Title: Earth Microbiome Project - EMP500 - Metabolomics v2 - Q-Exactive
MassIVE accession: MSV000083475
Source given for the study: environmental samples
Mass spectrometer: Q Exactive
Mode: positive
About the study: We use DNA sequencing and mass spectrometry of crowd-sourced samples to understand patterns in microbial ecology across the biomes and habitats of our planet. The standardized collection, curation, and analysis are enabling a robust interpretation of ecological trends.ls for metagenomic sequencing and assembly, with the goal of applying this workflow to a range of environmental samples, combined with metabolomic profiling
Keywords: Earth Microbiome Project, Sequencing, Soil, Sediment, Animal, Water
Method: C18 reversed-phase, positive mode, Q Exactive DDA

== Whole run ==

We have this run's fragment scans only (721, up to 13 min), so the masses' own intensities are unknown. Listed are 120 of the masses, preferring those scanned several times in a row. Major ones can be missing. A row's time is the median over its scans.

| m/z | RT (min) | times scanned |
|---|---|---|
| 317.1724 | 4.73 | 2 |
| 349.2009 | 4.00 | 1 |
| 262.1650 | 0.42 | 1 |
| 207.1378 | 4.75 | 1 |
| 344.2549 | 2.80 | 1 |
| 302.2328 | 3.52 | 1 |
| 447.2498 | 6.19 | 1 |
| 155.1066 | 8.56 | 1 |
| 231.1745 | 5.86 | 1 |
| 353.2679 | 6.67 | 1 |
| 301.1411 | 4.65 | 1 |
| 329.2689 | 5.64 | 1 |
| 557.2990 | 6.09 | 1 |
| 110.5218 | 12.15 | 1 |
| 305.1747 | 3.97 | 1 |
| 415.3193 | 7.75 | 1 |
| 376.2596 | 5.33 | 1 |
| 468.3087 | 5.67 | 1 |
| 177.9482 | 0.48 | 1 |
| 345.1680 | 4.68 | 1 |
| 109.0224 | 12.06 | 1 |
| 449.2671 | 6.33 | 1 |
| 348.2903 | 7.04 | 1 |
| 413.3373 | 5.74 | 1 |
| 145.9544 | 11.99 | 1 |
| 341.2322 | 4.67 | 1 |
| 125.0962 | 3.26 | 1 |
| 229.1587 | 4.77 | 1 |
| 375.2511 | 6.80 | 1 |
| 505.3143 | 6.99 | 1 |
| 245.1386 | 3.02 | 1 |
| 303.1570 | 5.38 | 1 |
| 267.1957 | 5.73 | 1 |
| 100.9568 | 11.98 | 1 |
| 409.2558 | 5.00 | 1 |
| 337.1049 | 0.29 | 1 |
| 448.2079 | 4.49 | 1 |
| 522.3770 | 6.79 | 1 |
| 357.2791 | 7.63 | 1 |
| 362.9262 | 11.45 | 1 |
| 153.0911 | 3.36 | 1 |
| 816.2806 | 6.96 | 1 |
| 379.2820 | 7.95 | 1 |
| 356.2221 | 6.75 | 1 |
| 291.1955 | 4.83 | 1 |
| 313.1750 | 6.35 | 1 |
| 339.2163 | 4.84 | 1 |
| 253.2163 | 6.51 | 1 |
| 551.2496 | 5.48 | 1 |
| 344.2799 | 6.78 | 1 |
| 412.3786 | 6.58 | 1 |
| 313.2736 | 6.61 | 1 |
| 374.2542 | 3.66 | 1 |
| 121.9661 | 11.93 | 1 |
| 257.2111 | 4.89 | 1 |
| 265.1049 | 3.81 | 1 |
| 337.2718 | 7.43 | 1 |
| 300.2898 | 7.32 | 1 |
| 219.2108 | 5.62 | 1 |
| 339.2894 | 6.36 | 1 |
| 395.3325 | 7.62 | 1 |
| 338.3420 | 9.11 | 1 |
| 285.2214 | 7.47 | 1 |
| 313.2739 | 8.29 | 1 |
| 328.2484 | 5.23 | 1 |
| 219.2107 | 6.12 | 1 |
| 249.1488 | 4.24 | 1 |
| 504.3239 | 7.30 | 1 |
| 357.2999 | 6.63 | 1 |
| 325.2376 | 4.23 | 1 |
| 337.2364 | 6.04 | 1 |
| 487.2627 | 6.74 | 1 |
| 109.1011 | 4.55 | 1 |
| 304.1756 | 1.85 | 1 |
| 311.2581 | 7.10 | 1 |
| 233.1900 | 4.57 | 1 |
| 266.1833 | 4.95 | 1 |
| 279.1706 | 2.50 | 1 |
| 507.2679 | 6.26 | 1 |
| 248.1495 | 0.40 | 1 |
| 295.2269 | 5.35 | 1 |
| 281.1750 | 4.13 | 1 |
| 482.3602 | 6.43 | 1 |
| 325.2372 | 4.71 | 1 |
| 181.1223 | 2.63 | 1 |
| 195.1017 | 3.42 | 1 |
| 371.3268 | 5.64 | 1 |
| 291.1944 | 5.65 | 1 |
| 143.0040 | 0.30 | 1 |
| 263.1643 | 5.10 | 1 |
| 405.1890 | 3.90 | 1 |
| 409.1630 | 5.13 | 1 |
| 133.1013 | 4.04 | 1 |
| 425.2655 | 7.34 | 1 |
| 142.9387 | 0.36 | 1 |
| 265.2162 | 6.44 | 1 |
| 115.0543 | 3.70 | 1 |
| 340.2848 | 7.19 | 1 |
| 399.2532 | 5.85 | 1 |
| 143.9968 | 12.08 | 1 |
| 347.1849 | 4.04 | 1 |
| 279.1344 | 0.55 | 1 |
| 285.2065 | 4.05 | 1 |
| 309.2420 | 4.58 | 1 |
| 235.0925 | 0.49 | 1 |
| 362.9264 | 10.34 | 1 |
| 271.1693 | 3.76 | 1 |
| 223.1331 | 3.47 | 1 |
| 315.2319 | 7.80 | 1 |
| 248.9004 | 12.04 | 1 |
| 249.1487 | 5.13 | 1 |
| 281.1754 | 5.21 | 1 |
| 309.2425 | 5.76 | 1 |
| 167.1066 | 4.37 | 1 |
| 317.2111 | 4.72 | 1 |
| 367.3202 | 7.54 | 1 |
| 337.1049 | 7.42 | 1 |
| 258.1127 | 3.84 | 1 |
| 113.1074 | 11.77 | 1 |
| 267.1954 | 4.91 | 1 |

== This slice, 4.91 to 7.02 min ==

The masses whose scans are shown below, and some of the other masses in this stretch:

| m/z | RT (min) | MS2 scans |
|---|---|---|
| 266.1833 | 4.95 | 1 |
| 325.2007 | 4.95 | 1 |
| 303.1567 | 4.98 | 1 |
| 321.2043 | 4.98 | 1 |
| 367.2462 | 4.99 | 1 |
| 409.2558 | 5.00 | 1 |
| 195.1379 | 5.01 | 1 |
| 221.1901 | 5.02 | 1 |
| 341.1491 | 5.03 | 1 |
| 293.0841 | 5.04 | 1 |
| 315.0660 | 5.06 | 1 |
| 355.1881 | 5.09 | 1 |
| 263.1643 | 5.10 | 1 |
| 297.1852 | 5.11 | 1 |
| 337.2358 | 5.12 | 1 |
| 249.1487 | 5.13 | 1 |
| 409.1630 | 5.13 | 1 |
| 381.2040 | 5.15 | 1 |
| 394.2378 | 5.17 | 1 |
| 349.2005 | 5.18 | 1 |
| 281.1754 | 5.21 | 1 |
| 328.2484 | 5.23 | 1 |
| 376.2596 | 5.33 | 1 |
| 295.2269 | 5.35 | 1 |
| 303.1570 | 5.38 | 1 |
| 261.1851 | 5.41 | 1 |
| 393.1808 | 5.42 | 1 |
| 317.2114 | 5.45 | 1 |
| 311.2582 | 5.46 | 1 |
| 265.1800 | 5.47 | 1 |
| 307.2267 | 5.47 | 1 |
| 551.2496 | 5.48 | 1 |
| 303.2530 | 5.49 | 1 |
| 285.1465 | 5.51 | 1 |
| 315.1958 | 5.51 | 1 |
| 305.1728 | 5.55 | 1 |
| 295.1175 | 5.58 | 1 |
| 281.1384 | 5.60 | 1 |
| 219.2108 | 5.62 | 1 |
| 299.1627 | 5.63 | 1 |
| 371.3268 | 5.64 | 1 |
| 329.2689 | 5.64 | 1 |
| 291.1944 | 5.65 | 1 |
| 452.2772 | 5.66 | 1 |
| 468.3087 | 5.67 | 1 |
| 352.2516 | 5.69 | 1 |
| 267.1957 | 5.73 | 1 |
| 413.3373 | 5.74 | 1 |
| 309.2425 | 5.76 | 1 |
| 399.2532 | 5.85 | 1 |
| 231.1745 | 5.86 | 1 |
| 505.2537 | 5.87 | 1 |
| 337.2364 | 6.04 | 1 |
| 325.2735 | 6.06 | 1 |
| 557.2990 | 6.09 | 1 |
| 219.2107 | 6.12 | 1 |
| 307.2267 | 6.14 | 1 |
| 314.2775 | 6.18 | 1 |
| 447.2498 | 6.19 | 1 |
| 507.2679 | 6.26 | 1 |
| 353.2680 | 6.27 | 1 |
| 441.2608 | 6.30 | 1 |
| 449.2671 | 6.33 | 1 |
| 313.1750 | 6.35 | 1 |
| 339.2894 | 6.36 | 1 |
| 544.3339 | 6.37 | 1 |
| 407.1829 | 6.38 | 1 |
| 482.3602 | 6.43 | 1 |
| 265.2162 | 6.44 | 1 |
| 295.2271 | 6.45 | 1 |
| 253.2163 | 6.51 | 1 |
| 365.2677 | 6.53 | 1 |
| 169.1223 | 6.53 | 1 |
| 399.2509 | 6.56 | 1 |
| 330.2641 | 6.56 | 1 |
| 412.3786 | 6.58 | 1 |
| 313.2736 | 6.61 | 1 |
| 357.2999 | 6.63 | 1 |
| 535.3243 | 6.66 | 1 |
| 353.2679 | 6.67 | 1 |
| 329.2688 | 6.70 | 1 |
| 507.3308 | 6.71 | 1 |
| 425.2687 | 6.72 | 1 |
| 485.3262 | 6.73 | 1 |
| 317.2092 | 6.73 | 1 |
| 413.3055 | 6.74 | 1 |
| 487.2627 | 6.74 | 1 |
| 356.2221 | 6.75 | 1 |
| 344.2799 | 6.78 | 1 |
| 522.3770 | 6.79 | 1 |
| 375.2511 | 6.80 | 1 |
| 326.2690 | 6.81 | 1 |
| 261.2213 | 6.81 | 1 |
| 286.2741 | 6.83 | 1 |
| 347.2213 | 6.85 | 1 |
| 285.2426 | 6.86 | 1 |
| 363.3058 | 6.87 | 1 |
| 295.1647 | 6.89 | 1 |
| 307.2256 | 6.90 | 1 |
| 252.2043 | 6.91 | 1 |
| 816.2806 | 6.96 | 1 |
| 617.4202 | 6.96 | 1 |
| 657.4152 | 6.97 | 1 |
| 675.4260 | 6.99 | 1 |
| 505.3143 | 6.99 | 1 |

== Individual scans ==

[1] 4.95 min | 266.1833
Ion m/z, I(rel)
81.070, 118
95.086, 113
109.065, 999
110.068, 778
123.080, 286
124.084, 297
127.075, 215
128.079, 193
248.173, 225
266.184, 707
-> Ion formula probably C16H25O3+. The selected precursor is its M+1 isotope peak. Confidence 0.83.

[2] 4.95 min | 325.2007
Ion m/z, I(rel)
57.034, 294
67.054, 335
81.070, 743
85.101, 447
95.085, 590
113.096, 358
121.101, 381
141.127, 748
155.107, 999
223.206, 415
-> Ion formula probably C18H29O5+. Confidence 0.78.
Annotated peaks:
  57.034: C3H5O+
  67.054: C5H7+
  81.070: C6H9+
  85.101: C6H13+
  95.085: C7H11+
  113.096: C7H13O+
  141.127: C9H17O+
  155.107: C9H15O2+
  223.206: C15H27O+

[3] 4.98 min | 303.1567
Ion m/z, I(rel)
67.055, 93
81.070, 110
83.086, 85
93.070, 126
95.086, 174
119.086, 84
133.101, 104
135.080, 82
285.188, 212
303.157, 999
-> Ion formula probably C16H24NaO4+. Confidence 0.54.
Annotated peaks:
  67.055: C5H7+
  81.070: C6H9+
  83.086: C6H11+
  93.070: C7H9+
  95.086: C7H11+
  119.086: C9H11+
  133.101: C10H13+
  135.080: C9H11O+
  303.157: precursor

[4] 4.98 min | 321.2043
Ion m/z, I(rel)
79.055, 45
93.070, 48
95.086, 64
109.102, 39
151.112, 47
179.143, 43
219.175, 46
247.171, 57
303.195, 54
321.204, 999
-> Ion C17H30NaO4+, likely [M+Na]+ of C17H30O4; structure open. A better scan would help confirm this. Confidence 0.77.
Annotated peaks:
  79.055: C6H7+
  93.070: C7H9+
  95.086: C7H11+
  109.102: C8H13+
  151.112: C10H15O+
  179.143: C12H19O+
  219.175: C15H23O+
  321.204: precursor

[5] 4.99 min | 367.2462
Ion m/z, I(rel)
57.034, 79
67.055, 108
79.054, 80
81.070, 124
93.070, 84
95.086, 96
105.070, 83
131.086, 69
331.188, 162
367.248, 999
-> Low-mass fragments fit 131.086 C10H11+, 105.070 C8H9+, 95.086 C7H11+, 93.070 C7H9+, 81.070 C6H9+, 79.054 C6H7+, 67.055 C5H7+, 57.034 C3H5O+.

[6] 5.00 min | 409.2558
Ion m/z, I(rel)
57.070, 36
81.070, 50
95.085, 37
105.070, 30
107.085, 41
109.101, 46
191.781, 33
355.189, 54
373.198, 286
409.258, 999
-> Ion formula probably C21H38NaO6+. A better scan would help confirm this.

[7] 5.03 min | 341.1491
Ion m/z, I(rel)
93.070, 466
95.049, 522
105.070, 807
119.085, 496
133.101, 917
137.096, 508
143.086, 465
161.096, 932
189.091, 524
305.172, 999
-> Mass differences fit HCl to 305.172. Low-mass fragments fit 143.086 C11H11+, 137.096 C9H13O+, 133.101 C10H13+, 119.085 C9H11+, 105.070 C8H9+, 95.049 C6H7O+, 93.070 C7H9+.

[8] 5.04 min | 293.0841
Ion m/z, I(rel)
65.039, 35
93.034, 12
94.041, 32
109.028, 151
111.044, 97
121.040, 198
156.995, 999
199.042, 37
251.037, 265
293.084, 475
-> 4-((4-Isopropoxyphenyl)sulfonyl)phenol, CC(C)Oc1ccc(S(=O)(=O)c2ccc(O)cc2)cc1; C15H16O4S, [M+H]+. No standard was run. Confidence 0.91.
Candidates for C15H16O4S [M+H]+, with the chance of each:
  4-((4-Isopropoxyphenyl)sulfonyl)phenol, CC(C)Oc1ccc(S(=O)(=O)c2ccc(O)cc2)cc1 91%
  not listed 9%
Annotated peaks:
  109.028: C6H5O2+
  111.044: C6H7O2+
  156.995: C6H5O3S+ (*S(=O)(=O)c1ccc(O)cc1)
  251.037: C12H11O4S+ loss of C3H6
  293.084: precursor

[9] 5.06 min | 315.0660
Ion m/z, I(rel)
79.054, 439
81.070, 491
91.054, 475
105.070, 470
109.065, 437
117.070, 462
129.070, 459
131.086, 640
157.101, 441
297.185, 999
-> Elutes with scan 8, and the two masses fit one molecule, C15H16O4S, as [M+H]+ there and [M+Na]+ here. That would make the ion C15H16NaO4S+.
Annotated peaks:
  79.054: C6H7+
  81.070: C6H9+
  91.054: C7H7+
  105.070: C8H9+
  109.065: C7H9O+
  117.070: C9H9+
  129.070: C10H9+
  131.086: C10H11+
  157.101: C12H13+

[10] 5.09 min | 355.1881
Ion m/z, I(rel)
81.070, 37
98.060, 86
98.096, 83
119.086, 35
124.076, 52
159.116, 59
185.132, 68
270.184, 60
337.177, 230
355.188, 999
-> Ion formula probably C20H28NaO4+. Confidence 0.69.
Candidates for C20H28O4 [M+Na]+, with the chance of each:
  PGB3 (LMFA03010141), CCC=CCC(O)C=CC1=C(CC=CCCCC(=O)O)C(=O)CC1 14%
  not listed 86%
Annotated peaks:
  81.070: C6H9+
  119.086: C9H11+
  159.116: C12H15+
  185.132: C14H17+
  337.177: C20H26NaO3+ loss of H2O
  355.188: precursor

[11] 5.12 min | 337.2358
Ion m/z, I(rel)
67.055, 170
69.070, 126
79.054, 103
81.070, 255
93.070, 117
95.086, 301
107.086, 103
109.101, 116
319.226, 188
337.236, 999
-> Ion C18H34NaO4+, likely [M+Na]+ of C18H34O4; structure open. A better scan would help confirm this. Confidence 0.73.
Annotated peaks:
  67.055: C5H7+
  69.070: C5H9+
  79.054: C6H7+
  81.070: C6H9+
  93.070: C7H9+
  95.086: C7H11+
  107.086: C8H11+
  109.101: C8H13+
  337.236: precursor

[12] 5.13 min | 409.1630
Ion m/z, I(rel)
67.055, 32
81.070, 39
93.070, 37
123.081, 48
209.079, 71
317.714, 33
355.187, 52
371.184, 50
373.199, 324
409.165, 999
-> Low-mass fragments fit 123.081 C8H11O+, 93.070 C7H9+, 81.070 C6H9+, 67.055 C5H7+.

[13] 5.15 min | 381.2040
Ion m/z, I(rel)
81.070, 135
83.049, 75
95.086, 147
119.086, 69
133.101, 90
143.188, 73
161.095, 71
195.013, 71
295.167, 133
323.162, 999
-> Ion C22H30NaO4+, likely [M+Na]+ of C22H30O4; structure open. Confidence 0.79.
Candidates for C22H30O4 [M+Na]+, with the chance of each:
  Canrenoic acid, CC12CCC(=O)C=C1C=CC1C2CCC2(C)C1CCC2(O)CCC(=O)O 23%
  C=CCC12CC3C(=CC(=O)C3C(=O)C=CCCCCC)C1OC(C)(C)O2 3%
  not listed 74%
Annotated peaks:
  81.070: C6H9+
  83.049: C5H7O+
  95.086: C7H11+
  119.086: C9H11+
  133.101: C10H13+
  295.167: C18H24NaO2+ loss of C4H6O2
  323.162: C19H24NaO3+ loss of C3H6O

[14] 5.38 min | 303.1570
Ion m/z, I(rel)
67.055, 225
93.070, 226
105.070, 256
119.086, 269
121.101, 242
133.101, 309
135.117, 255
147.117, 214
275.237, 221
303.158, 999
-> Ion formula probably C16H24NaO4+. Confidence 0.52.
Annotated peaks:
  67.055: C5H7+
  93.070: C7H9+
  105.070: C8H9+
  119.086: C9H11+
  133.101: C10H13+
  135.117: C10H15+
  147.117: C11H15+
  303.158: precursor

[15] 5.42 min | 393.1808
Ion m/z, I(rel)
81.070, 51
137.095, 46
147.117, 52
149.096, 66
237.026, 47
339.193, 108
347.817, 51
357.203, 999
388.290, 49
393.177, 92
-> Ion formula C23H25N2O4+; adduct and structure open. A better scan would help confirm this. Some main peaks are unassigned, so the spectrum may be mixed.

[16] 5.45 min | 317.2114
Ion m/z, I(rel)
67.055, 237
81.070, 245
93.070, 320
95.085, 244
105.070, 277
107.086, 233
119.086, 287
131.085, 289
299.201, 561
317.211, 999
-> Ion formula C20H29O3+; adduct and structure open. Confidence 1.00.
Annotated peaks:
  67.055: C5H7+
  81.070: C6H9+
  93.070: C7H9+
  95.085: C7H11+
  105.070: C8H9+
  107.086: C8H11+
  119.086: C9H11+
  131.085: C10H11+
  299.201: C20H27O2+ loss of H2O
  317.211: precursor

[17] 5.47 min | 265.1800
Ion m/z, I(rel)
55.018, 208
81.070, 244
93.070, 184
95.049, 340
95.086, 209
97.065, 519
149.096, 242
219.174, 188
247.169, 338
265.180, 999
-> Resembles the [M+H-H2O]+ spectrum of FA 18:3;O2 (m/z 293.2111); the precursor differs by -C2H4. That gives C16H25O3+. The scaffold is a hypothesis.
Annotated peaks:
  55.018: C3H3O+
  81.070: C6H9+
  93.070: C7H9+
  95.049: C6H7O+
  95.086: C7H11+
  97.065: C6H9O+
  149.096: C10H13O+
  247.169: C16H23O2+ loss of H2O
  265.180: precursor

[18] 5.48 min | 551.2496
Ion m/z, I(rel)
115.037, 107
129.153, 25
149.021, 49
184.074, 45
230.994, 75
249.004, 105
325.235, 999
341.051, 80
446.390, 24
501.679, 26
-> Probably SQMG 14:0, C23H44O11S, as [M+Na]+. Confidence 0.80.
Annotated peaks:
  115.037: C3H8NaO3+
  230.994: C6H8NaO6S+
  325.235: C17H34NaO4+
  341.051: C9H18NaO10S+

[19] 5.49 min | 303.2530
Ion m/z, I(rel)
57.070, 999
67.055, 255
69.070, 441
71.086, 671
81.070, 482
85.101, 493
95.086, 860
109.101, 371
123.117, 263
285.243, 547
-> Ion C17H35O4+, likely [M+H]+ of C17H34O4; structure open. Confidence 0.98. Likely class: Glycerolipids.
Annotated peaks:
  57.070: C4H9+
  67.055: C5H7+
  69.070: C5H9+
  71.086: C5H11+
  81.070: C6H9+
  85.101: C6H13+
  95.086: C7H11+
  109.101: C8H13+
  123.117: C9H15+
  285.243: C17H33O3+ loss of H2O

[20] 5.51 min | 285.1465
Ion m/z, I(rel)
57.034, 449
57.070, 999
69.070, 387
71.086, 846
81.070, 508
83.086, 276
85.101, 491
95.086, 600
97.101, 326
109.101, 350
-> Ion formula C16H22NaO3+; adduct and structure open. Another ion of the same compound would help confirm this. Confidence 0.91.
Annotated peaks:
  57.034: C3H5O+
  57.070: C4H9+
  69.070: C5H9+
  71.086: C5H11+
  81.070: C6H9+
  83.086: C6H11+
  85.101: C6H13+
  95.086: C7H11+
  97.101: C7H13+
  109.101: C8H13+

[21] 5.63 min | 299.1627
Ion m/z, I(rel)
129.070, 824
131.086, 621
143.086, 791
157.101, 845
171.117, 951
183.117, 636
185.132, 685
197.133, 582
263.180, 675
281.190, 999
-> Ion formula probably C17H24NaO3+. Another ion of the same compound would help confirm this. Confidence 0.86.
Annotated peaks:
  129.070: C10H9+
  131.086: C10H11+
  143.086: C11H11+
  157.101: C12H13+
  171.117: C13H15+
  183.117: C14H15+
  185.132: C14H17+
  197.133: C15H17+

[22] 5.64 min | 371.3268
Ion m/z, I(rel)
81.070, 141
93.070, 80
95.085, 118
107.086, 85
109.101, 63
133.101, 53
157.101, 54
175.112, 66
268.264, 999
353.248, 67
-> Ion formula probably C21H43N2O3+. A better scan would help confirm this. Confidence 0.63.
Annotated peaks:
  81.070: C6H9+
  93.070: C7H9+
  95.085: C7H11+
  107.086: C8H11+
  109.101: C8H13+
  133.101: C10H13+
  157.101: C12H13+
  175.112: C12H15O+
  268.264: C17H34NO+

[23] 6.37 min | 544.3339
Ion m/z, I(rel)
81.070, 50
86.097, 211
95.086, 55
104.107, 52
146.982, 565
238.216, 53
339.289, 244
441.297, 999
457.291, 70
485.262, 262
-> Low-mass fragments fit 104.107 C5H14NO+, 95.086 C7H11+, 86.097 C5H12N+, 81.070 C6H9+. Commonly read as 86.097 (leucine or isoleucine immonium), though other structures fit.

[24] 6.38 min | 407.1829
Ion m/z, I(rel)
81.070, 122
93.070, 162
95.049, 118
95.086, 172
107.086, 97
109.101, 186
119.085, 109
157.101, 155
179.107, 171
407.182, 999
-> Ion formula probably C23H28NaO5+. Another ion of the same compound would help confirm this. Confidence 0.73.
Annotated peaks:
  81.070: C6H9+
  93.070: C7H9+
  95.049: C6H7O+
  95.086: C7H11+
  107.086: C8H11+
  109.101: C8H13+
  119.085: C9H11+
  157.101: C12H13+
  179.107: C11H15O2+
  407.182: precursor

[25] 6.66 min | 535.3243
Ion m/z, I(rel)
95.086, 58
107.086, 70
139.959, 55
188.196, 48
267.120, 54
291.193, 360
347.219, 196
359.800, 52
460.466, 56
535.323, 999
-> Ion formula probably C28H48NaO8+. Confidence 0.72.
Annotated peaks:
  95.086: C7H11+
  107.086: C8H11+
  267.120: C12H20NaO5+
  291.193: C16H28NaO3+
  347.219: C19H32NaO4+
  535.323: precursor

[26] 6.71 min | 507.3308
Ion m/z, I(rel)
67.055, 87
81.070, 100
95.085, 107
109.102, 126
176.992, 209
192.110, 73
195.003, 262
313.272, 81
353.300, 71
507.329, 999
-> Low-mass fragments fit 109.102 C8H13+, 95.085 C7H11+, 81.070 C6H9+, 67.055 C5H7+.

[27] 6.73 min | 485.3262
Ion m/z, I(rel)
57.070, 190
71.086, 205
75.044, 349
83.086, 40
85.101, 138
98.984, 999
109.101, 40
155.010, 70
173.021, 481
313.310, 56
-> Tentatively the lipid LPG O-17:0 (C23H49O8P, [M+H]+). Confidence 0.62.
Annotated peaks:
  57.070: C4H9+
  71.086: C5H11+
  75.044: C3H7O2+
  83.086: C6H11+
  85.101: C6H13+
  98.984: H4O4P+
  109.101: C8H13+
  155.010: C3H8O5P+
  173.021: C3H10O6P+
  313.310: C20H41O2+

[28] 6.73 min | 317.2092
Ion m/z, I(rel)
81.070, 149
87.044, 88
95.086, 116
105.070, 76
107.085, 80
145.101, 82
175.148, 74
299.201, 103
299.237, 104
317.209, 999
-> Ion formula C18H30NaO3+; adduct and structure open. Another ion of the same compound would help confirm this. Confidence 0.93.
Annotated peaks:
  81.070: C6H9+
  87.044: C4H7O2+
  95.086: C7H11+
  105.070: C8H9+
  107.085: C8H11+
  145.101: C11H13+
  175.148: C13H19+
  317.209: precursor

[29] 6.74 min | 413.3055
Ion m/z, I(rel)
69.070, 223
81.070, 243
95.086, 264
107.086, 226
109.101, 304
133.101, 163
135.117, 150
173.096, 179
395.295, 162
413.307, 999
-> Ion formula C27H41O3+; adduct and structure open. Confidence 0.99.
Annotated peaks:
  69.070: C5H9+
  81.070: C6H9+
  95.086: C7H11+
  107.086: C8H11+
  109.101: C8H13+
  133.101: C10H13+
  135.117: C10H15+
  173.096: C12H13O+
  395.295: C27H39O2+ loss of H2O
  413.307: precursor

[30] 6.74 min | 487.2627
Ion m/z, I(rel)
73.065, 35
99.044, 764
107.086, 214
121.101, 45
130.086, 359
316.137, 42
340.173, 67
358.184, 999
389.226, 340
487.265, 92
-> Ion formula probably C27H39N2O4S+. Confidence 0.76.
Annotated peaks:
  99.044: C5H7O2+
  107.086: C8H11+
  130.086: C6H12NO2+
  316.137: C18H22NO2S+
  340.173: C21H26NOS+
  358.184: C21H28NO2S+
  389.226: C22H33N2O2S+ loss of C5H6O2
  487.265: precursor

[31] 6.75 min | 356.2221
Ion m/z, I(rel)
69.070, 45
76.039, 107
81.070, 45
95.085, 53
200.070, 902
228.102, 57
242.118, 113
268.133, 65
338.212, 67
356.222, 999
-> Ion formula C22H30NO3+; adduct and structure open. Confidence 1.00.
Annotated peaks:
  69.070: C5H9+
  76.039: C2H6NO2+
  81.070: C6H9+
  95.085: C7H11+
  200.070: C12H10NO2+
  228.102: C14H14NO2+
  242.118: C15H16NO2+
  268.133: C17H18NO2+ loss of C5H12O
  338.212: C22H28NO2+ loss of H2O
  356.222: precursor

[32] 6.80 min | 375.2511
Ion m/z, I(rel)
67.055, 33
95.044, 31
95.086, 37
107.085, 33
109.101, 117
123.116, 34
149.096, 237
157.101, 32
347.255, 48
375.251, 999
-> Low-mass fragments fit 157.101 C12H13+, 149.096 C10H13O+, 123.116 C9H15+, 109.101 C8H13+, 107.085 C8H11+, 95.086 C7H11+, 67.055 C5H7+.

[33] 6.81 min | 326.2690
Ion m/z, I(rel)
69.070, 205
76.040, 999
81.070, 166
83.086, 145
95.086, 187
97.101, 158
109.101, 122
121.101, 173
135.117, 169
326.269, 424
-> Ion formula C19H36NO3+; adduct and structure open. Confidence 1.00. Likely class: Carboxylic acids and derivatives.
Annotated peaks:
  69.070: C5H9+
  76.040: C2H6NO2+
  81.070: C6H9+
  83.086: C6H11+
  95.086: C7H11+
  97.101: C7H13+
  109.101: C8H13+
  135.117: C10H15+
  326.269: precursor

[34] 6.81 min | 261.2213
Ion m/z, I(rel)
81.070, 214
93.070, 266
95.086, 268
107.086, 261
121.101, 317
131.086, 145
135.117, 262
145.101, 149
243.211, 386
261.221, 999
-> Tentatively the lipid FA 18:3 (C18H30O2, [M+H-H2O]+). Confidence 0.54.
Annotated peaks:
  81.070: C6H9+
  93.070: C7H9+
  95.086: C7H11+
  107.086: C8H11+
  131.086: C10H11+
  135.117: C10H15+
  145.101: C11H13+
  243.211: C18H27+ loss of H2O
  261.221: precursor

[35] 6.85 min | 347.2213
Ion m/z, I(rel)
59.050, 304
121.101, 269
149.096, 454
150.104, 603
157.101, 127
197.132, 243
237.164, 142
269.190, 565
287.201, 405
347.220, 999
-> Ion formula probably C21H31O4+. Confidence 0.70.
Annotated peaks:
  59.050: C3H7O+
  149.096: C10H13O+
  150.104: C10H14O+•
  157.101: C12H13+
  197.132: C15H17+
  237.164: C18H21+
  269.190: C19H25O+ loss of C2H6O3
  287.201: C19H27O2+ loss of C2H4O2
  347.220: precursor

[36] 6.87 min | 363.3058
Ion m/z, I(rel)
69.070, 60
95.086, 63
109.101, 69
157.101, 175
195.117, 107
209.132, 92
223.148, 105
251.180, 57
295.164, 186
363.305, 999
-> Ion formula C27H39+; adduct and structure open. Confidence 0.91.
Annotated peaks:
  69.070: C5H9+
  95.086: C7H11+
  109.101: C8H13+
  157.101: C12H13+
  195.117: C15H15+
  209.132: C16H17+
  223.148: C17H19+
  251.180: C19H23+
  363.305: precursor

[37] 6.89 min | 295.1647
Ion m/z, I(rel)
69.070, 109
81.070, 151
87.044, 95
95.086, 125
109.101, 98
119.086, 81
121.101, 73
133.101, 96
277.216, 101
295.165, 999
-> Ion formula probably C15H23N2O4+. Another ion of the same compound would help confirm this. Confidence 0.67.
Annotated peaks:
  69.070: C5H9+
  81.070: C6H9+
  87.044: C4H7O2+
  95.086: C7H11+
  109.101: C8H13+
  119.086: C9H11+
  133.101: C10H13+
  295.165: precursor

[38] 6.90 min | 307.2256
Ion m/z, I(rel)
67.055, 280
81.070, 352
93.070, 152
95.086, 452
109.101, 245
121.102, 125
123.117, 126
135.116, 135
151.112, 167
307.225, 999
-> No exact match. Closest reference: FA 18:3 methyl ester ([M+H]+ 293.2475), shifted by +13.9793 (+O -H2). Ion C19H31O3+, neutral C19H30O3. Reads as CH2 oxidized to a carbonyl. The link is tentative.
Annotated peaks:
  67.055: C5H7+
  81.070: C6H9+
  93.070: C7H9+
  95.086: C7H11+
  109.101: C8H13+
  123.117: C9H15+
  135.116: C10H15+
  151.112: C10H15O+
  307.225: precursor

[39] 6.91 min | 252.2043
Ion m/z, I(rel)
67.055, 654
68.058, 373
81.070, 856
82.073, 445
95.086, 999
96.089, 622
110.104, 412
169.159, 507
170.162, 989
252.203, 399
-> Ion formula probably C16H27O2+. The selected precursor is its M+1 isotope peak. Confidence 0.67.

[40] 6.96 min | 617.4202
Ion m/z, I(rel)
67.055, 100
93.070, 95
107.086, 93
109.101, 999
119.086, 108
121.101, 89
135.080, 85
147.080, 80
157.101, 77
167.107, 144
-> Ion C40H57O5+, likely [M+H]+ of C40H56O5; structure open. Confidence 0.93.
Candidates for C40H56O5 [M+H]+, with the chance of each:
  Fucoxanthinol, CC(C=C=C1C(C)(C)CC(O)CC1(C)O)=CC=CC(C)=CC=CC=C(C)C=CC=C(C)C(=O)CC12OC1(C)CC(O)CC2(C)C 44%
  Allenicmytiloxanthin, CC(C=C=C1C(C)(C)CC(O)CC1(C)O)=CC=CC(C)=CC=CC=C(C)C=CC=C(C)C(O)=CC(=O)C1(C)CC(O)CC1(C)C 5%
  CC(C=CC=C(C)C=CC12OC1(C)CC(O)CC2(C)C)=CC=CC=C(C)C=CC=C(C=C=C1C(C)(C)CC(O)CC1(C)O)CO 5%
  not listed 46%
Annotated peaks:
  67.055: C5H7+
  93.070: C7H9+
  107.086: C8H11+
  109.101: C8H13+
  119.086: C9H11+
  135.080: C9H11O+
  147.080: C10H11O+
  157.101: C12H13+
  167.107: C10H15O2+

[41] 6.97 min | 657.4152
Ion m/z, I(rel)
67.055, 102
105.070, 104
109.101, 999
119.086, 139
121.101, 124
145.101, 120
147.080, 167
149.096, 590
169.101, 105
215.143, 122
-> Ion formula C42H57O6+; adduct and structure open. Confidence 0.99.
Candidates, with the chance of each:
  CC(=O)OC1CC(C)(C)C(=C=CC(=CC=CC(C)=CC=CC=C(C)C=CC=C(C)C(=O)CC23OC2(C)CC(O)CC3(C)C)CO)C(C)(O)C1 as [M+H-H2O]+ 23%
  CC(=O)OC1CC(C)(C)C(=C=CC(C)=CC=CC(C)=CC=CC=C(C)C=CC=C(C#CC23OC2(C)CC(O)CC3(C)C)CO)C(C)(O)C1 as [M+H]+ 4%
  not listed 73%
Annotated peaks:
  67.055: C5H7+
  105.070: C8H9+
  109.101: C8H13+
  119.086: C9H11+
  145.101: C11H13+
  147.080: C10H11O+
  149.096: C10H13O+
  169.101: C13H13+
  215.143: C15H19O+

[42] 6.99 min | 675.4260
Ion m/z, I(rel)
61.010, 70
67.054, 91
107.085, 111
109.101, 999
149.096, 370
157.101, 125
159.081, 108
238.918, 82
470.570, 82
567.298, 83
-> Tentatively CC(=O)OC1CC(C)(C)C(=C=CC(=CC=CC(C)=CC=CC=C(C)C=CC=C(C)C(=O)CC23OC2(C)CC(O)CC3(C)C)CO)C(C)(O)C1 or a related isomer (C42H58O7, [M+H]+). Confidence 0.51. Likely class: Prenol lipids.
Candidates for C42H58O7 [M+H]+, with the chance of each:
  CC(=O)OC1CC(C)(C)C(=C=CC(=CC=CC(C)=CC=CC=C(C)C=CC=C(C)C(=O)CC23OC2(C)CC(O)CC3(C)C)CO)C(C)(O)C1 17%
  CC(=O)OC1CC(C)(C)C(=C=CC(C)=CC=CC(C)=CC2OC2C=C(C)C=CC=C(C)C(=O)CC23OC2(C)CC(O)CC3(C)C)C(C)(O)C1 (in silico) 11%
  not listed 72%
Annotated peaks:
  67.054: C5H7+
  107.085: C8H11+
  109.101: C8H13+
  149.096: C10H13O+
  157.101: C12H13+
  159.081: C11H11O+

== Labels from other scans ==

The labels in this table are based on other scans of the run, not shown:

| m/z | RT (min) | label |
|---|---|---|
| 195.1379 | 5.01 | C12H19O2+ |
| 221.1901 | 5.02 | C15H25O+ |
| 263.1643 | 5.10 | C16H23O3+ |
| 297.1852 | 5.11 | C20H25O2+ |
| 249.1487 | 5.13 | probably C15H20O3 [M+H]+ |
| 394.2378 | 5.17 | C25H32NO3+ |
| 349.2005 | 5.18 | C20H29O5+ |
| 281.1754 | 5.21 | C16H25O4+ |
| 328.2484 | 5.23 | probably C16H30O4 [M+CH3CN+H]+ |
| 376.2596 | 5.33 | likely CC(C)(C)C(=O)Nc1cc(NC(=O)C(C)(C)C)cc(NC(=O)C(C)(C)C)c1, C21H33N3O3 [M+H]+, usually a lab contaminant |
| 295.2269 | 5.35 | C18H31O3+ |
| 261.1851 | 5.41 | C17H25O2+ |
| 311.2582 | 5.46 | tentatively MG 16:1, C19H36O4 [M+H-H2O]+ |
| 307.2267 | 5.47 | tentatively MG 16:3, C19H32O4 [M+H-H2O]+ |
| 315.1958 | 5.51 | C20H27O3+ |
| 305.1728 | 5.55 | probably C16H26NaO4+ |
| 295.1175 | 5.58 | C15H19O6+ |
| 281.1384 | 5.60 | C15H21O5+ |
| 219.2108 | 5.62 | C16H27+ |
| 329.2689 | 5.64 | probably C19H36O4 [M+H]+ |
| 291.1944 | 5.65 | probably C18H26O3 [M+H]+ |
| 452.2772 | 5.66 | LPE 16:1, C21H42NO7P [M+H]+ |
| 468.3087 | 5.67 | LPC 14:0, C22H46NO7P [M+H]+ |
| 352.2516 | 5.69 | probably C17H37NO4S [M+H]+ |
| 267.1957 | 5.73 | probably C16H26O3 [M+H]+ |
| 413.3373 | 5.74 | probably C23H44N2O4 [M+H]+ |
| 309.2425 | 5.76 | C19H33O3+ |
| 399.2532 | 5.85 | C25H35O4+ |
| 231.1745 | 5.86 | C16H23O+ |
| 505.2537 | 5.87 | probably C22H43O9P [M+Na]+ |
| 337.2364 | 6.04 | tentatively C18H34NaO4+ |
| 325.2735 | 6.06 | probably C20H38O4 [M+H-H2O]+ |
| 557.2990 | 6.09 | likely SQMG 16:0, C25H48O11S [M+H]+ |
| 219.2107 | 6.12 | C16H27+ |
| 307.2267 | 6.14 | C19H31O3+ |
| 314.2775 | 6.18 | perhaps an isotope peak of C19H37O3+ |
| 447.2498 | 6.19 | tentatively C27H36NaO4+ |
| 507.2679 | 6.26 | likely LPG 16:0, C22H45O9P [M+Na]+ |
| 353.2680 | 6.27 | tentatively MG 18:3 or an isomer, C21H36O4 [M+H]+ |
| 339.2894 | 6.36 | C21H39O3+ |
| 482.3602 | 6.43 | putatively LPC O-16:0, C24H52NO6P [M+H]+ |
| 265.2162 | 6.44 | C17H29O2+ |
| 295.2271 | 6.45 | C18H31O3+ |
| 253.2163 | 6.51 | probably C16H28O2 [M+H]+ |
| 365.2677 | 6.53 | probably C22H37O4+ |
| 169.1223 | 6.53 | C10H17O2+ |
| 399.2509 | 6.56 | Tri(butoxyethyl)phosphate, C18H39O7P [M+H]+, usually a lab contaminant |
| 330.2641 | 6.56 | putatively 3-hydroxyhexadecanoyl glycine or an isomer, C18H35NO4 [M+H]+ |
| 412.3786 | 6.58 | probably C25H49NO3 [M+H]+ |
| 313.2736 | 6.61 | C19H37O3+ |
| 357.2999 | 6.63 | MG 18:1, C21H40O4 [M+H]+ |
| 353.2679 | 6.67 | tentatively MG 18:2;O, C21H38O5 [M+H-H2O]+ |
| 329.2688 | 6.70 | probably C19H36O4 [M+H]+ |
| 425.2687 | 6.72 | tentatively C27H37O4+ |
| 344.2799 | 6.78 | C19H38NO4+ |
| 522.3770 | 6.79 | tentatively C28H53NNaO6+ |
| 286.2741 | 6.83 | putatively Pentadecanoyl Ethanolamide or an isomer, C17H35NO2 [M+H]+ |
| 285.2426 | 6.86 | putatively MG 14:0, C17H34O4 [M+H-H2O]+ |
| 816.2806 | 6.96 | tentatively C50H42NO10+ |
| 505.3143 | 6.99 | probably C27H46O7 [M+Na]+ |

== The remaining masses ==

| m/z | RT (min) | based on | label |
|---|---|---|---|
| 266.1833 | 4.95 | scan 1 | perhaps an isotope peak of C16H25O3+ |
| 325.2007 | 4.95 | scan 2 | tentatively C18H29O5+ |
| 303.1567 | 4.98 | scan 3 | tentatively C16H24NaO4+ |
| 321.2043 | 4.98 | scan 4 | probably C17H30O4 [M+Na]+ |
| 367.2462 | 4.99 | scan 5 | no label |
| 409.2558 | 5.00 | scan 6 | tentatively C21H38NaO6+ |
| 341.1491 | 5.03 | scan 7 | no label |
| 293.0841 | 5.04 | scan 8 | 4-((4-Isopropoxyphenyl)sulfonyl)phenol, C15H16O4S [M+H]+, usually a lab contaminant |
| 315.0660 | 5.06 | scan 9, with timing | probably [M+Na]+ of the molecule that gives 293.0841 (4-((4-Isopropoxyphenyl)sulfonyl)phenol), usually a lab contaminant |
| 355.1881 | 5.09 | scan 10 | tentatively C20H28NaO4+ |
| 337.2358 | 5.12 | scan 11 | probably C18H34O4 [M+Na]+ |
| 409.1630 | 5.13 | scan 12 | no label |
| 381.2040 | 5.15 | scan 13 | probably C22H30O4 [M+Na]+ |
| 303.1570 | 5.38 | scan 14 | tentatively C16H24NaO4+ |
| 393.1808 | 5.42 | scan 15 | probably C23H25N2O4+ (the spectrum may be mixed) |
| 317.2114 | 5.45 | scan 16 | C20H29O3+ |
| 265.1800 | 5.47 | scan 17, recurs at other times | C16H25O3+ (perhaps background, or a peak's tail) |
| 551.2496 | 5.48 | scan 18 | likely SQMG 14:0, C23H44O11S [M+Na]+ |
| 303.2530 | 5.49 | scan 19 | probably C17H34O4 [M+H]+ |
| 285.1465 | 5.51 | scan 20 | probably C16H22NaO3+ |
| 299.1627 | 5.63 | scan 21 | tentatively C17H24NaO3+ |
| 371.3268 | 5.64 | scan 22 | tentatively C21H43N2O3+ |
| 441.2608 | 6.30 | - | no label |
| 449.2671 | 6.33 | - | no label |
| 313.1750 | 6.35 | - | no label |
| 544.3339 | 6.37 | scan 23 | no label |
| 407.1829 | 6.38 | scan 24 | tentatively C23H28NaO5+ |
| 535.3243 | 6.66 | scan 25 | tentatively C28H48NaO8+ |
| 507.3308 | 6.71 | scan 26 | no label |
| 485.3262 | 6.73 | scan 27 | tentatively LPG O-17:0, C23H49O8P [M+H]+ |
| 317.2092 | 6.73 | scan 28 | probably C18H30NaO3+ |
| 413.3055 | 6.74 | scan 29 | C27H41O3+ |
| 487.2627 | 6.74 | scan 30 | tentatively C27H39N2O4S+ |
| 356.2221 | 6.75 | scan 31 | C22H30NO3+ |
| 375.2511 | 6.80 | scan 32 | no label |
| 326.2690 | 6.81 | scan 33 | C19H36NO3+ |
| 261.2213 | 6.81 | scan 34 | tentatively FA 18:3, C18H30O2 [M+H-H2O]+ |
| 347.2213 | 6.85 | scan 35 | tentatively C21H31O4+ |
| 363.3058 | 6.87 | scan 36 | C27H39+ |
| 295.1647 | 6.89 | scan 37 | tentatively C15H23N2O4+ |
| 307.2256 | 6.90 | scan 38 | probably C19H30O3 [M+H]+ |
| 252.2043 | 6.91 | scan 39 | perhaps an isotope peak of C16H27O2+ |
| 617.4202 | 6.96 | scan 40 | probably C40H56O5 [M+H]+ |
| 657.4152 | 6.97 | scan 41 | C42H57O6+ |
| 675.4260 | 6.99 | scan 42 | tentatively CC(=O)OC1CC(C)(C)C(=C=CC(=CC=CC(C)=CC=CC=C(C)C=CC=C(C)C(=O)CC23OC2(C)CC(O)CC3(C)C)CO)C(C)(O)C1 or an isomer, C42H58O7 [M+H]+ |

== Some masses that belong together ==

- At 5.04 min, 2 masses probably come from one molecule, 4-((4-Isopropoxyphenyl)sulfonyl)phenol (C15H16O4S), usually a lab contaminant: 293.0841 [M+H]+ and 315.0660 [M+Na]+.